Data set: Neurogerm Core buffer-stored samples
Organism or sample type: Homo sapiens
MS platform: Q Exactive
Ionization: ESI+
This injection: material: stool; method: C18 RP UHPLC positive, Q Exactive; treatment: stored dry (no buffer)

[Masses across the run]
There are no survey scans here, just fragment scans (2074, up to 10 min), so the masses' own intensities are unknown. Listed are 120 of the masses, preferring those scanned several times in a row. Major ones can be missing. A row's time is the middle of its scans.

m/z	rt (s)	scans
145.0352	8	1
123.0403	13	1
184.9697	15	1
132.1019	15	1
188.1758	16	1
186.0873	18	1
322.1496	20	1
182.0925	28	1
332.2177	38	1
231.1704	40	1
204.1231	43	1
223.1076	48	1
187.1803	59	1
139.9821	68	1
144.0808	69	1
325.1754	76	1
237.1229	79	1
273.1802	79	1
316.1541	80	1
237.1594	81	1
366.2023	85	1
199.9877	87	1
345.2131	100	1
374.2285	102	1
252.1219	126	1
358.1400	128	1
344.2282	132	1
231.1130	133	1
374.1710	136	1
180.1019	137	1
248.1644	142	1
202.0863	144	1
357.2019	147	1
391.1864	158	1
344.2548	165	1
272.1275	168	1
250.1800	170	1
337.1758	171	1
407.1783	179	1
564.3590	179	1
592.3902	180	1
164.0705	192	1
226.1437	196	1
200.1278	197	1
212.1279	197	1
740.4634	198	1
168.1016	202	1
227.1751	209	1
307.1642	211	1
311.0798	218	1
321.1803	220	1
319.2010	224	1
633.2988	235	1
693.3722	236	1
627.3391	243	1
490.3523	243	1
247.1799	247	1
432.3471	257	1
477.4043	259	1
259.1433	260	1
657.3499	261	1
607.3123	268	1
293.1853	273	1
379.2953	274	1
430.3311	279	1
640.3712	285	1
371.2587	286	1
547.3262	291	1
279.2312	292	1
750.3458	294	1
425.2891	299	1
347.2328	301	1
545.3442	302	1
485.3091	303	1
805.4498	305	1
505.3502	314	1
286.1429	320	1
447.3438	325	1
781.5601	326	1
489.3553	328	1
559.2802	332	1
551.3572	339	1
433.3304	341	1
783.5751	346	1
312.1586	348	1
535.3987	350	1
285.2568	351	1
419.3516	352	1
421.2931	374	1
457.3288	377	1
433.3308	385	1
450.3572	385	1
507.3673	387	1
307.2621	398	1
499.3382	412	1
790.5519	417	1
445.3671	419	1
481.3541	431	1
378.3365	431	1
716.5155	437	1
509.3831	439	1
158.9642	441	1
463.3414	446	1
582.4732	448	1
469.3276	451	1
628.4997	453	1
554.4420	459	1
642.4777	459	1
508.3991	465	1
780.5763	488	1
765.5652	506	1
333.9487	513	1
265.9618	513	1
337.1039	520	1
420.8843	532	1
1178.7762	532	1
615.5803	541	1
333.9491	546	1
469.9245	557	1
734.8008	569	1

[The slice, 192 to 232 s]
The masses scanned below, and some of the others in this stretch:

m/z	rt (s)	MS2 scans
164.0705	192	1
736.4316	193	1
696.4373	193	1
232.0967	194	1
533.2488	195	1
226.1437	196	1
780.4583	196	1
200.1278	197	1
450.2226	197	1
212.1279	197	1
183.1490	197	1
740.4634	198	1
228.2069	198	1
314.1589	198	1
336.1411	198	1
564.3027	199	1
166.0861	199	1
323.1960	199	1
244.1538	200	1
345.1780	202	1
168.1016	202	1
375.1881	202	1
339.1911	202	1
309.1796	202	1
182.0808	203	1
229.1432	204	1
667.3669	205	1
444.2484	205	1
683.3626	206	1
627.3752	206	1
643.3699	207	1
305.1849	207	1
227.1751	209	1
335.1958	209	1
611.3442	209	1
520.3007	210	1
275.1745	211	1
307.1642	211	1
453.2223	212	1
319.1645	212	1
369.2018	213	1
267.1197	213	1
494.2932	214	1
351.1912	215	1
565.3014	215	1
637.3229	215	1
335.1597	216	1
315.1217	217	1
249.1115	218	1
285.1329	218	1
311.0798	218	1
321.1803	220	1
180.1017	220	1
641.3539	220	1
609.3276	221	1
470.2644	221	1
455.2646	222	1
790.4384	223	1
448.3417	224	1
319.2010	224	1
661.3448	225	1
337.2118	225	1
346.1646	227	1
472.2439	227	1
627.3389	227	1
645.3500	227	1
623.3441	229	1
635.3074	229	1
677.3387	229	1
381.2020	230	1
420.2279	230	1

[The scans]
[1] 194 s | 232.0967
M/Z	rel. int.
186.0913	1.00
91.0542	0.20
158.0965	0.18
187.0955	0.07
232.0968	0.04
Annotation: Likely formula C13H13NO3 ([M+H]+, ion C13H14NO3+).
Assigned peaks:
- 232.0968: C13H14NO3+ precursor
- 186.0913: C12H12NO+ (loss of CH2O2)
- 158.0965: C11H12N+ (loss of C2H2O3)
- 91.0542: C7H7+

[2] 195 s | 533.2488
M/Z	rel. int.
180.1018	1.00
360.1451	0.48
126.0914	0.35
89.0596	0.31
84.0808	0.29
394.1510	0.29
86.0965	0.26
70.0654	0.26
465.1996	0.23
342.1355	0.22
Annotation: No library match. Ranked ion formulas (unconfirmed): C27H37N2O9+, score 0.28. Fragments with one fitting formula: 126.0914 C7H12NO+, 89.0596 C4H9O2+, 86.0965 C5H12N+, 84.0808 C5H10N+, 70.0654 C4H8N+. Commonly read as 89.0596 (polyethylene glycol unit), 86.0965 (leucine or isoleucine immonium), 84.0808 (lysine or pipecolate immonium), though other structures fit.

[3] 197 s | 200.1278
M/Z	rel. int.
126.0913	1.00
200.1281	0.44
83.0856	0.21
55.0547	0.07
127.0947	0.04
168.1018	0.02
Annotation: Likely formula C10H17NO3 ([M+H]+, ion C10H18NO3+).
Assigned peaks:
- 200.1281: C10H18NO3+ precursor
- 126.0913: C7H12NO+ (loss of C3H6O2)
- 83.0856: C6H11+
- 55.0547: C4H7+

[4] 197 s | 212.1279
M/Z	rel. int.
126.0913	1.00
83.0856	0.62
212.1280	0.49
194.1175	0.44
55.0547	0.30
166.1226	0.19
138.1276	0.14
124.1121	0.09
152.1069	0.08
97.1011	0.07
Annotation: The ion is C11H18NO3+.
Assigned peaks:
- 212.1280: C11H18NO3+ precursor
- 194.1175: C11H16NO2+ (loss of H2O)
- 166.1226: C10H16NO+ (loss of CH2O2)
- 152.1069: C9H14NO+ (loss of C2H4O2)
- 138.1276: C9H16N+ (loss of C2H2O3)
- 126.0913: C7H12NO+ (loss of C4H6O2)
- 124.1121: C8H14N+ (loss of C3H4O3)
- 97.1011: C7H13+
- 83.0856: C6H11+
- 55.0547: C4H7+

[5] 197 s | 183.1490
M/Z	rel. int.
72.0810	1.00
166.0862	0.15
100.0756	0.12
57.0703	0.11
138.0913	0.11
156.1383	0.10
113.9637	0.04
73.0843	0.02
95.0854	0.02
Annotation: The ion is C10H19N2O+.
Assigned peaks:
- 156.1383: C9H18NO+ (loss of HCN)
- 138.0913: C8H12NO+ (loss of C2H7N)
- 100.0756: C5H10NO+ (loss of C5H9N)
- 72.0810: C4H10N+
- 57.0703: C4H9+

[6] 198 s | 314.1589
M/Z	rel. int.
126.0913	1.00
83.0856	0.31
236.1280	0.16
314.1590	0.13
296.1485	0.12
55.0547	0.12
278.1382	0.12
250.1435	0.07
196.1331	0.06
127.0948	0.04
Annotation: The ion is C15H24NO6+. Likely class: Carboxylic acids and derivatives.
Assigned peaks:
- 314.1590: C15H24NO6+ precursor
- 296.1485: C15H22NO5+ (loss of H2O)
- 278.1382: C15H20NO4+ (loss of 2 H2O)
- 250.1435: C14H20NO3+ (loss of CH2O2 + H2O)
- 236.1280: C13H18NO3+ (loss of C2H6O3)
- 196.1331: C11H18NO2+
- 126.0913: C7H12NO+
- 83.0856: C6H11+
- 55.0547: C4H7+

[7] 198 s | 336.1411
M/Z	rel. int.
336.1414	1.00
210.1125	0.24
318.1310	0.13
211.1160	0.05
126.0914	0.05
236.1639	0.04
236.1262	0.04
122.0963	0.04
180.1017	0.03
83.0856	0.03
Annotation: The ion is C15H23NNaO6+. This ion alone may not settle the call.
Assigned peaks:
- 336.1414: C15H23NNaO6+ precursor
- 318.1310: C15H21NNaO5+ (loss of H2O)
- 236.1262: C11H19NNaO3+
- 210.1125: C11H16NO3+
- 180.1017: C10H14NO2+
- 126.0914: C7H12NO+
- 122.0963: C8H12N+
- 83.0856: C6H11+

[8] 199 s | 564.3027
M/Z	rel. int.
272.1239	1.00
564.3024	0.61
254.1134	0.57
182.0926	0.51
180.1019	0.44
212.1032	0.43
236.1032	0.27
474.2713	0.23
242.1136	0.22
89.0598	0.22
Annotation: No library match. No confident formula. Fragments with one fitting formula: 89.0598 C4H9O2+. Commonly read as 89.0598 (polyethylene glycol unit), though other structures fit.

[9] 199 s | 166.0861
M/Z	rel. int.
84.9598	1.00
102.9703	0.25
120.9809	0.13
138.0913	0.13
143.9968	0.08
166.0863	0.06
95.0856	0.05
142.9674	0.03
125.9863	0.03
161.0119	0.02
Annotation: The ion is C9H12NO2+. Some main peaks are unassigned, so the spectrum may be mixed.

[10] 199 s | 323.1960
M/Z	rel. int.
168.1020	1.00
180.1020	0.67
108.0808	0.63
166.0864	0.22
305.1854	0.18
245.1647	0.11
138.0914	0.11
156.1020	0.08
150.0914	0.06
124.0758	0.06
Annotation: Ion formula probably C17H27N2O4+.
Assigned peaks:
- 305.1854: C17H25N2O3+ (loss of H2O)
- 245.1647: C15H21N2O+ (loss of C2H6O3)
- 180.1020: C10H14NO2+
- 168.1020: C9H14NO2+
- 166.0864: C9H12NO2+
- 156.1020: C8H14NO2+
- 150.0914: C9H12NO+
- 138.0914: C8H12NO+
- 124.0758: C7H10NO+
- 108.0808: C7H10N+

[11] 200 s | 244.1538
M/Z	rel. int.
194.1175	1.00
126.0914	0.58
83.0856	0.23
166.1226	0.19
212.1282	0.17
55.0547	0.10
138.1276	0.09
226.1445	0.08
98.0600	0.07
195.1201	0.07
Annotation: The ion is C12H22NO4+.
Assigned peaks:
- 226.1445: C12H20NO3+ (loss of H2O)
- 212.1282: C11H18NO3+ (loss of CH4O)
- 194.1175: C11H16NO2+
- 166.1226: C10H16NO+ (loss of C2H6O3)
- 138.1276: C9H16N+
- 126.0914: C7H12NO+
- 98.0600: C5H8NO+
- 83.0856: C6H11+
- 55.0547: C4H7+

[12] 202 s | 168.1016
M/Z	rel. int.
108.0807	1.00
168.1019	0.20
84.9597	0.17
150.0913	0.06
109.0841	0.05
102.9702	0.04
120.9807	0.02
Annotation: Likely formula C9H13NO2 ([M+H]+, ion C9H14NO2+).
Assigned peaks:
- 168.1019: C9H14NO2+ precursor
- 150.0913: C9H12NO+ (loss of H2O)
- 108.0807: C7H10N+ (loss of C2H4O2)

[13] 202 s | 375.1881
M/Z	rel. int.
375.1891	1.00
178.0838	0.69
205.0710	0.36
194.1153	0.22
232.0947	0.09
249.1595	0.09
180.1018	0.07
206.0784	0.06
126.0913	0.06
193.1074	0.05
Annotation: Ion formula probably C18H28N2NaO5+.
Assigned peaks:
- 375.1891: C18H28N2NaO5+ precursor
- 249.1595: C14H21N2O2+
- 232.0947: C11H15NNaO3+
- 206.0784: C9H13NNaO3+
- 205.0710: C9H12NNaO3+•
- 194.1153: C9H17NNaO2+
- 193.1074: C8H17O5+
- 180.1018: C10H14NO2+
- 178.0838: C8H13NNaO2+
- 126.0913: C7H12NO+

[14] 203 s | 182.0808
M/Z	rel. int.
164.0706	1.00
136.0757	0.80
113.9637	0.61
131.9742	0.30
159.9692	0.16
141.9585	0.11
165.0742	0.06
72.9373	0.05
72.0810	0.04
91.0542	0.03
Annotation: Likely formula C9H11NO3 ([M+H]+, ion C9H12NO3+).
Assigned peaks:
- 164.0706: C9H10NO2+ (loss of H2O)
- 136.0757: C8H10NO+ (loss of CH2O2)

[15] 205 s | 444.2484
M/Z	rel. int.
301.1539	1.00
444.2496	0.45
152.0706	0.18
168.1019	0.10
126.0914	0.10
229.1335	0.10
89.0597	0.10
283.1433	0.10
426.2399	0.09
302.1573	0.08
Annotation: Likely formula C24H33N3O5 ([M+H]+, ion C24H34N3O5+). Likely class: Tetrapyrroles and derivatives.
Assigned peaks:
- 444.2496: C24H34N3O5+ precursor
- 426.2399: C24H32N3O4+ (loss of H2O)
- 301.1539: C17H21N2O3+
- 283.1433: C17H19N2O2+
- 229.1335: C14H17N2O+
- 168.1019: C9H14NO2+
- 152.0706: C8H10NO2+
- 126.0914: C7H12NO+

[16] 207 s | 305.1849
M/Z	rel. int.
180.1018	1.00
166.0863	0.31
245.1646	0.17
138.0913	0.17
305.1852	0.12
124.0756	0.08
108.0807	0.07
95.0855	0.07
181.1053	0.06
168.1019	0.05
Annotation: The ion is C17H25N2O3+.
Assigned peaks:
- 305.1852: C17H25N2O3+ precursor
- 245.1646: C15H21N2O+ (loss of C2H4O2)
- 180.1018: C10H14NO2+
- 168.1019: C9H14NO2+
- 166.0863: C9H12NO2+
- 138.0913: C8H12NO+
- 124.0756: C7H10NO+
- 108.0807: C7H10N+
- 95.0855: C7H11+

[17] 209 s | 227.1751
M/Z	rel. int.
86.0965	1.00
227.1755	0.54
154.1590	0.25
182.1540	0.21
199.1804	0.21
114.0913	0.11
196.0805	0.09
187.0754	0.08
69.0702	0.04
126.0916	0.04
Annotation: The ion is C12H23N2O2+. Likely class: Carboxylic acids and derivatives.
Assigned peaks:
- 227.1755: C12H23N2O2+ precursor
- 199.1804: C11H23N2O+ (loss of CO)
- 182.1540: C11H20NO+ (loss of CH3NO)
- 154.1590: C10H20N+ (loss of C2H3NO2)
- 114.0913: C6H12NO+
- 86.0965: C5H12N+

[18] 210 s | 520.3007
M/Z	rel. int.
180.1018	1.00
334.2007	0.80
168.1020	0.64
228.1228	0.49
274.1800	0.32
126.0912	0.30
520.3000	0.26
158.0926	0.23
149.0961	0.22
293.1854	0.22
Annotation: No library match. Ranked ion formulas (unconfirmed): C27H42N3O7+, score 0.21. Fragments with one fitting formula: 149.0961 C10H13O+.

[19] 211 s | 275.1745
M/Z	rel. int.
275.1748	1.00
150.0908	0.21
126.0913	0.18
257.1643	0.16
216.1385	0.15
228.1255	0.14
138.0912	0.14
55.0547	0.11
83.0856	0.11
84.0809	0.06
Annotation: Ion formula probably C16H23N2O2+.
Assigned peaks:
- 275.1748: C16H23N2O2+ precursor
- 257.1643: C16H21N2O+ (loss of H2O)
- 228.1255: C14H16N2O+•
- 216.1385: C14H18NO+ (loss of C2H5NO)
- 150.0908: C9H12NO+
- 138.0912: C8H12NO+
- 126.0913: C7H12NO+
- 84.0809: C5H10N+
- 83.0856: C6H11+
- 55.0547: C4H7+

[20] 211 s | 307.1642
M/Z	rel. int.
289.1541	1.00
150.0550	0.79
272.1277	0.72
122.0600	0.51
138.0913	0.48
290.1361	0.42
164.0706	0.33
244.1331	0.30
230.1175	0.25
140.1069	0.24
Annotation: The ion is C16H23N2O4+.
Assigned peaks:
- 289.1541: C16H21N2O3+ (loss of H2O)
- 272.1277: C16H18NO3+ (loss of H2O + NH3)
- 244.1331: C15H18NO2+ (loss of CH5NO2)
- 230.1175: C14H16NO2+ (loss of C2H7NO2)
- 164.0706: C9H10NO2+
- 150.0550: C8H8NO2+
- 140.1069: C8H14NO+
- 138.0913: C8H12NO+
- 122.0600: C7H8NO+

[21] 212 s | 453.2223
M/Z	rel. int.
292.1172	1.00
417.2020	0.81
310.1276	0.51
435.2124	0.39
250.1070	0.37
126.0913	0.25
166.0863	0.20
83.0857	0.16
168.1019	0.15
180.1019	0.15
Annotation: Ion formula probably C22H33N2O8+.
Assigned peaks:
- 435.2124: C22H31N2O7+ (loss of H2O)
- 417.2020: C22H29N2O6+ (loss of 2 H2O)
- 310.1276: C15H20NO6+
- 292.1172: C15H18NO5+
- 250.1070: C13H16NO4+
- 180.1019: C10H14NO2+
- 168.1019: C9H14NO2+
- 166.0863: C9H12NO2+
- 126.0913: C7H12NO+
- 83.0857: C6H11+

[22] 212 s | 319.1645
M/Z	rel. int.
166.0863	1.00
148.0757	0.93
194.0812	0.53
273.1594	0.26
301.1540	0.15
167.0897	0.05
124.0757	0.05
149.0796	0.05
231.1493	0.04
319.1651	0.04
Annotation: Likely formula C17H22N2O4 ([M+H]+, ion C17H23N2O4+).
Assigned peaks:
- 319.1651: C17H23N2O4+ precursor
- 301.1540: C17H21N2O3+ (loss of H2O)
- 273.1594: C16H21N2O2+ (loss of CH2O2)
- 231.1493: C14H19N2O+ (loss of C3H4O3)
- 194.0812: C10H12NO3+
- 166.0863: C9H12NO2+
- 148.0757: C9H10NO+
- 124.0757: C7H10NO+

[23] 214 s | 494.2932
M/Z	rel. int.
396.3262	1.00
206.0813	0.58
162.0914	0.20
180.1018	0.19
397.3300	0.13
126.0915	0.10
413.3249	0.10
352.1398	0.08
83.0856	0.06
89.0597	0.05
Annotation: Ion formula probably C27H44NO5S+.
Assigned peaks:
- 396.3262: C27H42NO+ (loss of H2O4S)
- 206.0813: C11H12NO3+
- 180.1018: C10H14NO2+
- 162.0914: C10H12NO+
- 126.0915: C7H12NO+
- 83.0856: C6H11+

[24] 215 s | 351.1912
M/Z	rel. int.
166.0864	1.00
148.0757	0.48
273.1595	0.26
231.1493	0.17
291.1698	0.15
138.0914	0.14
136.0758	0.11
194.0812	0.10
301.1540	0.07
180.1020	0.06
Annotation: Ion formula probably C18H27N2O5+.
Assigned peaks:
- 301.1540: C17H21N2O3+
- 291.1698: C16H23N2O3+ (loss of C2H4O2)
- 273.1595: C16H21N2O2+ (loss of C2H6O3)
- 231.1493: C14H19N2O+
- 194.0812: C10H12NO3+
- 180.1020: C10H14NO2+
- 166.0864: C9H12NO2+
- 148.0757: C9H10NO+
- 138.0914: C8H12NO+
- 136.0758: C8H10NO+

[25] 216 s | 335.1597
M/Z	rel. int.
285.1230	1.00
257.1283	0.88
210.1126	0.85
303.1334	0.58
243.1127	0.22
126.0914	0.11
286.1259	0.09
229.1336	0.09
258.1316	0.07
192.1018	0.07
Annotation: Likely formula C17H22N2O5 ([M+H]+, ion C17H23N2O5+).
Assigned peaks:
- 303.1334: C16H19N2O4+ (loss of CH4O)
- 285.1230: C16H17N2O3+
- 257.1283: C15H17N2O2+ (loss of C2H6O3)
- 243.1127: C14H15N2O2+ (loss of C3H8O3)
- 229.1336: C14H17N2O+
- 210.1126: C11H16NO3+
- 192.1018: C11H14NO2+
- 126.0914: C7H12NO+

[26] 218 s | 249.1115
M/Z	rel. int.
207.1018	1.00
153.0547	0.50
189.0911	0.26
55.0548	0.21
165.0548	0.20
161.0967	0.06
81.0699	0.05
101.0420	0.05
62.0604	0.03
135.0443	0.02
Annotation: The ion is C14H17O4+.
Assigned peaks:
- 207.1018: C12H15O3+ (loss of C2H2O)
- 189.0911: C12H13O2+ (loss of C2H4O2)
- 165.0548: C9H9O3+ (loss of C5H8O)
- 161.0967: C11H13O+ (loss of C3H4O3)
- 153.0547: C8H9O3+ (loss of C6H8O)
- 81.0699: C6H9+
- 55.0548: C4H7+

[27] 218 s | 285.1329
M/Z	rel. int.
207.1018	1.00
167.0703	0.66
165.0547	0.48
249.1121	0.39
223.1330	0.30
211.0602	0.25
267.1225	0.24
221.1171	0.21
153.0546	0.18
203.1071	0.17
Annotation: Likely formula C14H20O6 ([M+H]+, ion C14H21O6+).
Structure candidates for C14H20O6 [M+H]+, most likely first:
- Cc1c(CCCC(C)O)oc(CCC(=O)O)c1C(=O)O (0.21)
- none of these (0.79)
Assigned peaks:
- 267.1225: C14H19O5+ (loss of H2O)
- 249.1121: C14H17O4+ (loss of 2 H2O)
- 223.1330: C13H19O3+ (loss of CH2O3)
- 221.1171: C13H17O3+ (loss of CH2O2 + H2O)
- 211.0602: C10H11O5+ (loss of C4H10O)
- 207.1018: C12H15O3+ (loss of C2H6O3)
- 203.1071: C13H15O2+
- 167.0703: C9H11O3+
- 165.0547: C9H9O3+
- 153.0546: C8H9O3+

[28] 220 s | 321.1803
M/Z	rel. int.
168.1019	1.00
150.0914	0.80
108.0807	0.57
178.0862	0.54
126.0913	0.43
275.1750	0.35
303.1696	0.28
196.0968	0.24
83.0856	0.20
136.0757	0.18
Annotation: The ion is C17H25N2O4+.
Assigned peaks:
- 303.1696: C17H23N2O3+ (loss of H2O)
- 275.1750: C16H23N2O2+ (loss of CH2O2)
- 196.0968: C10H14NO3+
- 178.0862: C10H12NO2+
- 168.1019: C9H14NO2+
- 150.0914: C9H12NO+
- 136.0757: C8H10NO+
- 126.0913: C7H12NO+
- 108.0807: C7H10N+
- 83.0856: C6H11+

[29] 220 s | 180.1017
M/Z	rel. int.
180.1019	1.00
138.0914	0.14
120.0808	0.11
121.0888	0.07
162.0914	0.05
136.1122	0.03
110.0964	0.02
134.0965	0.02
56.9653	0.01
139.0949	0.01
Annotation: The ion is C10H14NO2+.
Assigned peaks:
- 180.1019: C10H14NO2+ precursor
- 162.0914: C10H12NO+ (loss of H2O)
- 138.0914: C8H12NO+ (loss of C2H2O)
- 136.1122: C9H14N+ (loss of CO2)
- 134.0965: C9H12N+ (loss of CH2O2)
- 121.0888: C8H11N+•
- 120.0808: C8H10N+ (loss of C2H4O2)
- 110.0964: C7H12N+ (loss of C3H2O2)

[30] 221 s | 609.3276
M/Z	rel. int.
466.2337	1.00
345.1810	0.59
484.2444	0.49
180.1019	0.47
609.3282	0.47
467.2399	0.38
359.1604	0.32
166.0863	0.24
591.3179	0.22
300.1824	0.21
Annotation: Likely formula C33H44N4O7 ([M+H]+, ion C33H45N4O7+). Likely class: Tetrapyrroles and derivatives.
Assigned peaks:
- 609.3282: C33H45N4O7+ precursor
- 591.3179: C33H43N4O6+ (loss of H2O)
- 484.2444: C26H34N3O6+
- 466.2337: C26H32N3O5+
- 359.1604: C19H23N2O5+
- 345.1810: C19H25N2O4+
- 300.1824: C18H24N2O2+•
- 180.1019: C10H14NO2+
- 166.0863: C9H12NO2+

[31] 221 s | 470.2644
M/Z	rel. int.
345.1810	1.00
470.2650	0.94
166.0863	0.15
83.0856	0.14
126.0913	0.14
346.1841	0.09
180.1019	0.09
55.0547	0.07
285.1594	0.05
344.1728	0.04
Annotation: The ion is C26H36N3O5+. May be an in-source fragment.
Assigned peaks:
- 470.2650: C26H36N3O5+ precursor
- 345.1810: C19H25N2O4+
- 285.1594: C17H21N2O2+
- 180.1019: C10H14NO2+
- 166.0863: C9H12NO2+
- 126.0913: C7H12NO+
- 83.0856: C6H11+
- 55.0547: C4H7+

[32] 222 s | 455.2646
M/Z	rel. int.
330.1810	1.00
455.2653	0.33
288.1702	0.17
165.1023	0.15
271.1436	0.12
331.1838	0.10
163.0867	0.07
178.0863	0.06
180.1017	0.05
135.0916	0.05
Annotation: The ion is C25H35N4O4+.
Assigned peaks:
- 455.2653: C25H35N4O4+ precursor
- 330.1810: C18H24N3O3+
- 288.1702: C16H22N3O2+
- 271.1436: C16H19N2O2+
- 180.1017: C10H14NO2+
- 178.0863: C10H12NO2+
- 165.1023: C9H13N2O+
- 163.0867: C9H11N2O+
- 135.0916: C8H11N2+

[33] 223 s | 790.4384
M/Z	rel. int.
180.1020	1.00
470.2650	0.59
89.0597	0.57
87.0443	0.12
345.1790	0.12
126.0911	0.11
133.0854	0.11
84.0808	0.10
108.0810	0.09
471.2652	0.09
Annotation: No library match. No confident formula. Fragments with one fitting formula: 108.0810 C7H10N+, 89.0597 C4H9O2+, 87.0443 C4H7O2+, 84.0808 C5H10N+. Commonly read as 89.0597 (polyethylene glycol unit), though other structures fit.

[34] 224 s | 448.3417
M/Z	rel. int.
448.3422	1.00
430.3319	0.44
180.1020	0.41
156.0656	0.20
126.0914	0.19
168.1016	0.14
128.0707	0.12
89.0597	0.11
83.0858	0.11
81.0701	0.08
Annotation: Ion formula probably C27H46NO4+.
Assigned peaks:
- 448.3422: C27H46NO4+ precursor
- 430.3319: C27H44NO3+ (loss of H2O)
- 180.1020: C10H14NO2+
- 168.1016: C9H14NO2+
- 156.0656: C7H10NO3+
- 128.0707: C6H10NO2+
- 126.0914: C7H12NO+
- 83.0858: C6H11+
- 81.0701: C6H9+

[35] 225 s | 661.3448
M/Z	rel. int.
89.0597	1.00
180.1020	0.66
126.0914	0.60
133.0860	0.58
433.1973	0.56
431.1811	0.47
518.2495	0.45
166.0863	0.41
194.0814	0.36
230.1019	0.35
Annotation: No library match. No confident formula. Fragments with one fitting formula: 133.0860 C6H13O3+, 126.0914 C7H12NO+, 89.0597 C4H9O2+. Commonly read as 133.0860 (polyethylene glycol unit), 89.0597 (polyethylene glycol unit), though other structures fit.

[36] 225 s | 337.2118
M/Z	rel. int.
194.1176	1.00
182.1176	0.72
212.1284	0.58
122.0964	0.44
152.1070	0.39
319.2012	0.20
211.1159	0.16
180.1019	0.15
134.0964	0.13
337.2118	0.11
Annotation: C18H29N2O4+ fits the precursor's mass; [M+H]+ of C18H28N2O4. Structure not assigned.
Assigned peaks:
- 337.2118: C18H29N2O4+ precursor
- 319.2012: C18H27N2O3+ (loss of H2O)
- 212.1284: C11H18NO3+
- 194.1176: C11H16NO2+
- 182.1176: C10H16NO2+
- 180.1019: C10H14NO2+
- 152.1070: C9H14NO+
- 134.0964: C9H12N+
- 122.0964: C8H12N+

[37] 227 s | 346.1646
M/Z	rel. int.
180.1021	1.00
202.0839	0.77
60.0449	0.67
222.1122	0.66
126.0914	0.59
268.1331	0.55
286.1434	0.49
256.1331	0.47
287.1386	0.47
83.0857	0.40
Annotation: Ion formula probably C19H24NO5+.
Assigned peaks:
- 286.1434: C17H20NO3+ (loss of C2H4O2)
- 268.1331: C17H18NO2+ (loss of C2H6O3)
- 256.1331: C16H18NO2+ (loss of C3H6O3)
- 222.1122: C12H16NO3+
- 180.1021: C10H14NO2+
- 126.0914: C7H12NO+
- 83.0857: C6H11+
- 60.0449: C2H6NO+

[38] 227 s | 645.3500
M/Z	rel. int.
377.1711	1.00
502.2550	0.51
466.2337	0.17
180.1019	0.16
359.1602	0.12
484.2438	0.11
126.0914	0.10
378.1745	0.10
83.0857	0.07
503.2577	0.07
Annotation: Likely formula C33H48N4O9 ([M+H]+, ion C33H49N4O9+).
Assigned peaks:
- 502.2550: C26H36N3O7+
- 484.2438: C26H34N3O6+
- 466.2337: C26H32N3O5+
- 377.1711: C19H25N2O6+
- 359.1602: C19H23N2O5+
- 180.1019: C10H14NO2+
- 126.0914: C7H12NO+
- 83.0857: C6H11+

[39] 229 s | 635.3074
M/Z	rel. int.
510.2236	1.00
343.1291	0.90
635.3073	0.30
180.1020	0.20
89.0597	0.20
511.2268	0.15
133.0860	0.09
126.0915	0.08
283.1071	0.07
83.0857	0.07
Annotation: Likely formula C34H42N4O8 ([M+H]+, ion C34H43N4O8+). Likely class: Tetrapyrroles and derivatives.
Assigned peaks:
- 635.3073: C34H43N4O8+ precursor
- 510.2236: C27H32N3O7+
- 343.1291: C18H19N2O5+
- 283.1071: C16H15N2O3+
- 180.1020: C10H14NO2+
- 126.0915: C7H12NO+
- 83.0857: C6H11+

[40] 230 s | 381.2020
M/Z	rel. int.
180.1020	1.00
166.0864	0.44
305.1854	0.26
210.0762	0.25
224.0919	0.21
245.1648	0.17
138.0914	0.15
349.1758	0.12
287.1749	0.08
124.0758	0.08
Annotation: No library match. Ranked ion formulas (unconfirmed): C19H29N2O6+, score 0.51. Under C19H29N2O6+: peaks explained: 349.1758 C18H25N2O5+, 305.1854 C17H25N2O3+, 287.1749 C17H23N2O2+, 245.1648 C15H21N2O+, 224.0919 C11H14NO4+, 210.0762 C10H12NO4+, 180.1020 C10H14NO2+, 166.0864 C9H12NO2+, 138.0914 C8H12NO+, 124.0758 C7H10NO+. Losses from the precursor: CH4O to 349.1758.

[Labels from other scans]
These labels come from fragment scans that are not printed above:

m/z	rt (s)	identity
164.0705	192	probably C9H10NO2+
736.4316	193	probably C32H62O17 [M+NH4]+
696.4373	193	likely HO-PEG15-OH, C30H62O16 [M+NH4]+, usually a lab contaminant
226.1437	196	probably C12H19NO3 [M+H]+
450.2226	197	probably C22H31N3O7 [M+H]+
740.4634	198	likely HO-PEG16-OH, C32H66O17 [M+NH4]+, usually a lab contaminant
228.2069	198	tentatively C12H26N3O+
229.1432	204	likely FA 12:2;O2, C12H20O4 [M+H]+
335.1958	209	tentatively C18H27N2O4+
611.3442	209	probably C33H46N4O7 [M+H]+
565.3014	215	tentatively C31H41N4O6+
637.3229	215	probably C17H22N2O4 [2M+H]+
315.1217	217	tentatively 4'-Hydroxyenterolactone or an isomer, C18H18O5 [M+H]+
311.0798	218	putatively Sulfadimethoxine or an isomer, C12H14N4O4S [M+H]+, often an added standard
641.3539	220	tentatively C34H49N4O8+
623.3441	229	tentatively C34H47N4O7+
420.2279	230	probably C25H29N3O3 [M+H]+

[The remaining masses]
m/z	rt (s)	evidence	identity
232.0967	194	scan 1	probably C13H13NO3 [M+H]+
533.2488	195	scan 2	no label
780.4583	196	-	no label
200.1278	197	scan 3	probably C10H17NO3 [M+H]+
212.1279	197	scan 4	C11H18NO3+
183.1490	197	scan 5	C10H19N2O+
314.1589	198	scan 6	C15H24NO6+
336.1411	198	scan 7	probably C15H23NNaO6+
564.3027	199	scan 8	no label
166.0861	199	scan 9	probably C9H12NO2+ (the spectrum may be mixed)
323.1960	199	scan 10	tentatively C17H27N2O4+
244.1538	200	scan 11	C12H22NO4+
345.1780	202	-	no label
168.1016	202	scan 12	probably C9H13NO2 [M+H]+
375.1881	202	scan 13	tentatively C18H28N2NaO5+
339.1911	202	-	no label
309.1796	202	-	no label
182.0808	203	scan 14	probably C9H11NO3 [M+H]+
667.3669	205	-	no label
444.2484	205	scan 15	probably C24H33N3O5 [M+H]+
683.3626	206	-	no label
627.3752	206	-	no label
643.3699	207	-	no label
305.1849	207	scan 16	C17H25N2O3+
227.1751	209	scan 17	C12H23N2O2+
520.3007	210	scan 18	no label
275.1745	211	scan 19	tentatively C16H23N2O2+
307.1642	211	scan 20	C16H23N2O4+
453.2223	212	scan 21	tentatively C22H33N2O8+
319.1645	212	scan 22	probably C17H22N2O4 [M+H]+
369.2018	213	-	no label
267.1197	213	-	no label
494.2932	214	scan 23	tentatively C27H44NO5S+
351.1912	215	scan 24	tentatively C18H27N2O5+
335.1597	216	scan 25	probably C17H22N2O5 [M+H]+
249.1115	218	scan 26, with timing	probably [M+H-2H2O]+ of the molecule that gives 285.1329 (C14H20O6)
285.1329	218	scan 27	probably C14H20O6 [M+H]+
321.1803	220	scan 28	C17H25N2O4+
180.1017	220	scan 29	C10H14NO2+
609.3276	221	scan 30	probably C33H44N4O7 [M+H]+
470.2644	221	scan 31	probably C26H36N3O5+
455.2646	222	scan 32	C25H35N4O4+
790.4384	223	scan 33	no label
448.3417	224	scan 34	tentatively C27H46NO4+
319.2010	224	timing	probably [M+H-H2O]+ of the molecule that gives 337.2118 (C18H28N2O4)
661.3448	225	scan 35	no label
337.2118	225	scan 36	probably C18H28N2O4 [M+H]+
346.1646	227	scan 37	tentatively C19H24NO5+
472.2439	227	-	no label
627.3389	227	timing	probably [M+H-H2O]+ of the molecule that gives 645.3500 (C33H48N4O9)
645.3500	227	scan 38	probably C33H48N4O9 [M+H]+
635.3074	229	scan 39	probably C34H42N4O8 [M+H]+
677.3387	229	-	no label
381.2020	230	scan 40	no label

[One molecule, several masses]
- At 218 s, 2 masses probably come from one molecule, C14H20O6: 285.1329 [M+H]+ and 249.1115 [M+H-2H2O]+.
- At 225 s, 2 masses probably come from one molecule, C18H28N2O4: 337.2118 [M+H]+ and 319.2010 [M+H-H2O]+.
- At 227 s, 2 masses probably come from one molecule, C33H48N4O9: 645.3500 [M+H]+ and 627.3389 [M+H-H2O]+.